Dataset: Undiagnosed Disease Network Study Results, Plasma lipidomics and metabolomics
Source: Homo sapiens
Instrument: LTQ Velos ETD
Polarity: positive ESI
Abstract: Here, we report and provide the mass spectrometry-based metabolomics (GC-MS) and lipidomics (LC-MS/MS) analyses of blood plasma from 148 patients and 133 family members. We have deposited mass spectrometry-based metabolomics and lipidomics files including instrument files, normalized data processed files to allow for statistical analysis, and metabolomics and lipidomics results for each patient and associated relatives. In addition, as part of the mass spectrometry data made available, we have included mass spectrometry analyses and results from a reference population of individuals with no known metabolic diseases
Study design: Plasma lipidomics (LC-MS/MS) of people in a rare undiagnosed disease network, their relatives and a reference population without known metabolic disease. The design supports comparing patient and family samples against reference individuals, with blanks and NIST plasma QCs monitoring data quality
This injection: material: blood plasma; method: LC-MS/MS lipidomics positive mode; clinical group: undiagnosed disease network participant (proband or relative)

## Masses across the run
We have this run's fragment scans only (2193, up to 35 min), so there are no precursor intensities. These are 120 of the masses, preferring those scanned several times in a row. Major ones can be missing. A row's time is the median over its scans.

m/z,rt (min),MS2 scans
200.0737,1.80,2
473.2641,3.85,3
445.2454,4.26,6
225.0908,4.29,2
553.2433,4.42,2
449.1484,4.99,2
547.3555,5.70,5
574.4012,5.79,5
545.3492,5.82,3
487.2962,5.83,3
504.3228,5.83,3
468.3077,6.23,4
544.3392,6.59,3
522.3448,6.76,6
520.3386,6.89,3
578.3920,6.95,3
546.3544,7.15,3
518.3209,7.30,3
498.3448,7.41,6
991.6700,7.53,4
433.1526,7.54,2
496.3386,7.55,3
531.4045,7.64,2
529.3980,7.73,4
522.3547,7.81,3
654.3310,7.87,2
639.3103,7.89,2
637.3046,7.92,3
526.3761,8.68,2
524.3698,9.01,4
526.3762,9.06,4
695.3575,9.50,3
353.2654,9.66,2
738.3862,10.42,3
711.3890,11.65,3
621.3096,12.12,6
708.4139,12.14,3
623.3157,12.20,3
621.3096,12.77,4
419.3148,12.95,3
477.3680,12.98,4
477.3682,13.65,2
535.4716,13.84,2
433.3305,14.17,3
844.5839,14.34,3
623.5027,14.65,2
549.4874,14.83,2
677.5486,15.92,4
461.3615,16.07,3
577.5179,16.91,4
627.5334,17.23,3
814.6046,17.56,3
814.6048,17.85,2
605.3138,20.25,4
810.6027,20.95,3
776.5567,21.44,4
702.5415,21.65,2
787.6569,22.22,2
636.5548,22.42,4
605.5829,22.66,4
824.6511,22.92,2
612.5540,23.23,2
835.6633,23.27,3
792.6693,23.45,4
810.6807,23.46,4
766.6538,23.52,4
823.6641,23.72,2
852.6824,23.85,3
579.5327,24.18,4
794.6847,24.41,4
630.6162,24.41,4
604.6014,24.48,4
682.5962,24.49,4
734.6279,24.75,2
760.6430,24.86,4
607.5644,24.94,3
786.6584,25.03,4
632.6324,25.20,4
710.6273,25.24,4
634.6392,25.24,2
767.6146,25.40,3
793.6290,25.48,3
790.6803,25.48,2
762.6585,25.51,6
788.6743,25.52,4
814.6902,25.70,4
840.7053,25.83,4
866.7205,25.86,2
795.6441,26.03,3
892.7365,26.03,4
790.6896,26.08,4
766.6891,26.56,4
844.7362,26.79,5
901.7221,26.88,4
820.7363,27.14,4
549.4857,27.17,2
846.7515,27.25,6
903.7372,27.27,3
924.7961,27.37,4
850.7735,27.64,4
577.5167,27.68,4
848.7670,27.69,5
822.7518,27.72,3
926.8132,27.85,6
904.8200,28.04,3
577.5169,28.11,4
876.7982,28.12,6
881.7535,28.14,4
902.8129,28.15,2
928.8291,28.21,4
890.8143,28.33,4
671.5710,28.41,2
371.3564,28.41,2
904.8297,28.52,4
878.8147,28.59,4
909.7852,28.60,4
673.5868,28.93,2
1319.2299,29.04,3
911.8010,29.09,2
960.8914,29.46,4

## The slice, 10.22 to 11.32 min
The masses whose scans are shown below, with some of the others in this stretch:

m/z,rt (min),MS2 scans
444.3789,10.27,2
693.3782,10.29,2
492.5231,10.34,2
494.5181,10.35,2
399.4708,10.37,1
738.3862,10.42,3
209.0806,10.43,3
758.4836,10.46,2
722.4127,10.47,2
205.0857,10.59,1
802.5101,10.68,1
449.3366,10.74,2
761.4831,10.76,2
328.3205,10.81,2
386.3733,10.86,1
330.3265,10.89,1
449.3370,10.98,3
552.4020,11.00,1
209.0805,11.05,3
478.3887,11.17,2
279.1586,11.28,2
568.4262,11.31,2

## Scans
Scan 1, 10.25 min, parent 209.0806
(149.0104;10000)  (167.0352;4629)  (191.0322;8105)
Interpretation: Ion formula probably C11H13O4+. A better scan would help confirm this. Much of the strong signal is not assigned to this ion.

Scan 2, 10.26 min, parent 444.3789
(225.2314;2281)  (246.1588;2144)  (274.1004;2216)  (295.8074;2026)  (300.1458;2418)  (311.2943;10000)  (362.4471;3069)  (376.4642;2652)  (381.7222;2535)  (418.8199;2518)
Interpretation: Likely siloxane background ion. A better scan would help confirm this. Estimated probability 0.93.

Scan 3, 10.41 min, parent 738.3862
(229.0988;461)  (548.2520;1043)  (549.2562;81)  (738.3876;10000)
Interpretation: Tentatively Antioxidant TH-1790, Cc1cc(C(C)(C)C)c(O)c(C)c1Cn1c(=O)n(Cc2c(C)cc(C(C)(C)C)c(O)c2C)c(=O)n(Cc2c(C)cc(C(C)(C)C)c(O)c2C)c1=O (C42H57N3O6, [M+K]+). This ion alone may not settle the call. Estimated probability 0.56.
Assigned peaks: 738.3876 precursor | 548.2520 C29H39KN3O5+ | 229.0988 C13H18KO+

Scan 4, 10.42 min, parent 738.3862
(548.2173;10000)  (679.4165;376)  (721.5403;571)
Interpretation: Tentatively Antioxidant TH-1790, Cc1cc(C(C)(C)C)c(O)c(C)c1Cn1c(=O)n(Cc2c(C)cc(C(C)(C)C)c(O)c2C)c(=O)n(Cc2c(C)cc(C(C)(C)C)c(O)c2C)c1=O (C42H57N3O6, [M+K]+). This ion alone may not settle the call. Estimated probability 0.58.

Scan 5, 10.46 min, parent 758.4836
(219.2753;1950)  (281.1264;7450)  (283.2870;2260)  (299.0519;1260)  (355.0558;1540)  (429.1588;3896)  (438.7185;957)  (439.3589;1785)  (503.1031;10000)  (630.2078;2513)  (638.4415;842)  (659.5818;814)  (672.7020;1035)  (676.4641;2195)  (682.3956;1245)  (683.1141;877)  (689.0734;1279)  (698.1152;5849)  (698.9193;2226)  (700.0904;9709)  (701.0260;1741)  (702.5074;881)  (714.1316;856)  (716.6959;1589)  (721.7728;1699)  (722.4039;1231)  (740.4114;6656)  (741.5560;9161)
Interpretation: Ion formula probably C44H64N5O6+. This ion alone may not settle the call.

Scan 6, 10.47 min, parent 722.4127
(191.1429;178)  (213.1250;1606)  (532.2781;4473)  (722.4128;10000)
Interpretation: Elutes with scan 3, and the two masses fit one molecule, C42H57N3O6, as [M+K]+ there and [M+Na]+ here. Tentatively Antioxidant TH-1790, Cc1cc(C(C)(C)C)c(O)c(C)c1Cn1c(=O)n(Cc2c(C)cc(C(C)(C)C)c(O)c2C)c(=O)n(Cc2c(C)cc(C(C)(C)C)c(O)c2C)c1=O (C42H57N3O6, [M+Na]+). Estimated probability 0.57. Likely class: Benzene and substituted derivatives.
Assigned peaks: 722.4128 precursor | 213.1250 C13H18NaO+
Candidates for C42H57N3O6 [M+Na]+, with the chance of each: Antioxidant TH-1790, Cc1cc(C(C)(C)C)c(O)c(C)c1Cn1c(=O)n(Cc2c(C)cc(C(C)(C)C)c(O)c2C)c(=O)n(Cc2c(C)cc(C(C)(C)C)c(O)c2C)c1=O 0.57 | CCc1cc(Cn2c(=O)n(Cc3cc(CC)c(O)c(C(C)(C)C)c3)c(=O)n(Cc3cc(CC)c(O)c(C(C)(C)C)c3)c2=O)cc(C(C)(C)C)c1O 0.04 | CC(C)c1cc(Cn2c(=O)n(Cc3cc(C(C)C)c(O)c(C(C)C)c3)c(=O)n(Cc3cc(C(C)C)c(O)c(C(C)C)c3)c2=O)cc(C(C)C)c1O 0.04 | other 0.35

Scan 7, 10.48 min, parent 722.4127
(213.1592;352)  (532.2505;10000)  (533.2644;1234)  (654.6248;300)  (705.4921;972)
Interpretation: Comes out with scan 3, and the two masses fit one molecule, C42H57N3O6, as [M+K]+ there and [M+Na]+ here. So this ion is probably C42H57N3NaO6+.

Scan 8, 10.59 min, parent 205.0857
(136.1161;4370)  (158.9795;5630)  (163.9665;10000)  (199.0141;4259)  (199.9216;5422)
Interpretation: Ion formula probably C12H13O3+. A better scan would help confirm this.

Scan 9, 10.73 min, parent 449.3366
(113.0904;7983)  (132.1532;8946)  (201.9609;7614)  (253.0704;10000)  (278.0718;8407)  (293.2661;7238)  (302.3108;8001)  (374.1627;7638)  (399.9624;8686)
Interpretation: Ion formula probably C26H45N2O4+. A better scan would help confirm this.

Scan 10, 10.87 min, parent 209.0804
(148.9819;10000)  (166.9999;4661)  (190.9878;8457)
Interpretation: Ion formula probably C11H13O4+. Much of the strong signal is not assigned to this ion.

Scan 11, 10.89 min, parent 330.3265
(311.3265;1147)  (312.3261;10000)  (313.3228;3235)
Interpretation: Ion formula probably C20H42NO2+. The selected precursor is its M+2 isotope peak.

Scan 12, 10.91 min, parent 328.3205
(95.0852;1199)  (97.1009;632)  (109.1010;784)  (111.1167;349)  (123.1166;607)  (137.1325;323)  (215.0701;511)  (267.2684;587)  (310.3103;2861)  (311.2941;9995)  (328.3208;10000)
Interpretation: Likely NAE 18:0, CCCCCCCCCCCCCCCCCC(=O)NCCO or a close isomer (C20H41NO2, [M+H]+). Estimated probability 0.70. Likely class: Organonitrogen compounds.
Assigned peaks: 328.3208 precursor | 311.2941 C20H39O2+ | 310.3103 C20H40NO+ | 267.2684 C18H35O+ | 123.1166 C9H15+ | 109.1010 C8H13+ | 97.1009 C7H13+ | 95.0852 C7H11+

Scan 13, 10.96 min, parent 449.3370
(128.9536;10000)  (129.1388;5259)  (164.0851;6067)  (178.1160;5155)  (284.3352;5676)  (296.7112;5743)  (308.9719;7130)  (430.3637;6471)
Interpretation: Ion formula probably C26H45N2O4+. A better scan would help confirm this.

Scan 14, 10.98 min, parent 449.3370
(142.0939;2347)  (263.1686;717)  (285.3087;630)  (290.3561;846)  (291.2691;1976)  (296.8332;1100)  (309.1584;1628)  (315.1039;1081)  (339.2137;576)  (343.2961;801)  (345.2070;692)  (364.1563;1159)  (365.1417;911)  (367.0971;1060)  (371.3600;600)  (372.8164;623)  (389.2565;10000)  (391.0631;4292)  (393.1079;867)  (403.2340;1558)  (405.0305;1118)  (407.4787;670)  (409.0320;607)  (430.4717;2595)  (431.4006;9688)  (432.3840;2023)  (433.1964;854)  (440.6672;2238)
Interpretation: Ion formula probably C26H45N2O4+. A better scan would help confirm this. Much of the strong signal is not assigned to this ion.

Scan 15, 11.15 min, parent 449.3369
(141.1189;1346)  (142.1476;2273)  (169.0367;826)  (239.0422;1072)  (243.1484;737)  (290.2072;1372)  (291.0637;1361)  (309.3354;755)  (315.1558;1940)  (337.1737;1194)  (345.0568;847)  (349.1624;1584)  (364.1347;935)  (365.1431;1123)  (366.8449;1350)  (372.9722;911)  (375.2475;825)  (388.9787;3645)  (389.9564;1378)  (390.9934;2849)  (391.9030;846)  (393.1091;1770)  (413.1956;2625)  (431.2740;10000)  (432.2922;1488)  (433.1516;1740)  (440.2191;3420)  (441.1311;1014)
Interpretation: Ion formula probably C26H45N2O4+. A better scan would help confirm this. Much of the strong signal is not assigned to this ion.

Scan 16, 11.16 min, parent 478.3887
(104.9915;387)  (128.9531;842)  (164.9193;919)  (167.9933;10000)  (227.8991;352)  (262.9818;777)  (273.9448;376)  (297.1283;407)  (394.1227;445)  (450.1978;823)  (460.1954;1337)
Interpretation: Ion formula probably C29H52NO4+. A better scan would help confirm this. Much of the strong signal is not assigned to this ion.

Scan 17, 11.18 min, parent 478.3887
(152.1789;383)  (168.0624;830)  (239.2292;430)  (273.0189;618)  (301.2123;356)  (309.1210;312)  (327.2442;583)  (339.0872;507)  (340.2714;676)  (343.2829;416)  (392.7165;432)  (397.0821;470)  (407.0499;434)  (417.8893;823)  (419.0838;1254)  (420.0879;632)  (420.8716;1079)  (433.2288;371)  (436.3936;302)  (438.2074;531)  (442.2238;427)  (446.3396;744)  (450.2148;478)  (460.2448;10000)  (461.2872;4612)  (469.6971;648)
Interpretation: Ion formula probably C29H52NO4+. A better scan would help confirm this. Much of the strong signal is not assigned to this ion.

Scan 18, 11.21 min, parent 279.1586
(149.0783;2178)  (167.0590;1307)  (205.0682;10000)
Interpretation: The ion is C16H23O4+. A better scan would help confirm this. Much of the strong signal is not assigned to this ion.

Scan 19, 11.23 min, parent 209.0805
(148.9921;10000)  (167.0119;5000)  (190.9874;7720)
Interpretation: The ion is C11H13O4+. A better scan would help confirm this. Much of the strong signal is not assigned to this ion.

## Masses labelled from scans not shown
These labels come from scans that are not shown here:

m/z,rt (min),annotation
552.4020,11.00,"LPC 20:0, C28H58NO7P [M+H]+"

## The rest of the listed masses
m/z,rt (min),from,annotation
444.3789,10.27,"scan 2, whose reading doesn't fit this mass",unknown
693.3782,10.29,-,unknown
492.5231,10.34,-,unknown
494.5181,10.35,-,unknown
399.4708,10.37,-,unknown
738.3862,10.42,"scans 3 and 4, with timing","probably [M+K]+ of the molecule that gives 722.4127 (tentatively Antioxidant TH-1790), usually a lab contaminant"
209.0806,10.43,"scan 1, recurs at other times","tentatively C11H13O4+ (the spectrum may be mixed) (perhaps background, or a peak's tail)"
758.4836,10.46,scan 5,tentatively C44H64N5O6+
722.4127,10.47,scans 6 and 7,"tentatively Antioxidant TH-1790, C42H57N3O6 [M+Na]+, usually a lab contaminant"
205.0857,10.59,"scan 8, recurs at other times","tentatively C12H13O3+ (perhaps background, or a peak's tail)"
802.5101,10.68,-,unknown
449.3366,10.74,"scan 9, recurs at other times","tentatively C26H45N2O4+ (perhaps background, or a peak's tail)"
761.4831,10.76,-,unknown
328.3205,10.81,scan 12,"likely NAE 18:0 or an isomer, C20H41NO2 [M+H]+"
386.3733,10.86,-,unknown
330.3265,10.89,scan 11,perhaps an isotope peak of C20H42NO2+
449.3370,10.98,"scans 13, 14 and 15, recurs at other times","tentatively C26H45N2O4+ (perhaps background, or a peak's tail)"
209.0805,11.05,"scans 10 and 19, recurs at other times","tentatively C11H13O4+ (the spectrum may be mixed) (perhaps background, or a peak's tail)"
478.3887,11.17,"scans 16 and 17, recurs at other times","tentatively C29H52NO4+ (the spectrum may be mixed) (perhaps background, or a peak's tail)"
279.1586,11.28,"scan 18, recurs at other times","probably C16H23O4+ (the spectrum may be mixed) (perhaps background, or a peak's tail)"
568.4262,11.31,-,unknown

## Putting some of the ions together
- At 10.47 min, 2 masses probably come from one molecule, tentatively Antioxidant TH-1790 (C42H57N3O6), usually a lab contaminant: 722.4127 [M+Na]+ and 738.3862 [M+K]+.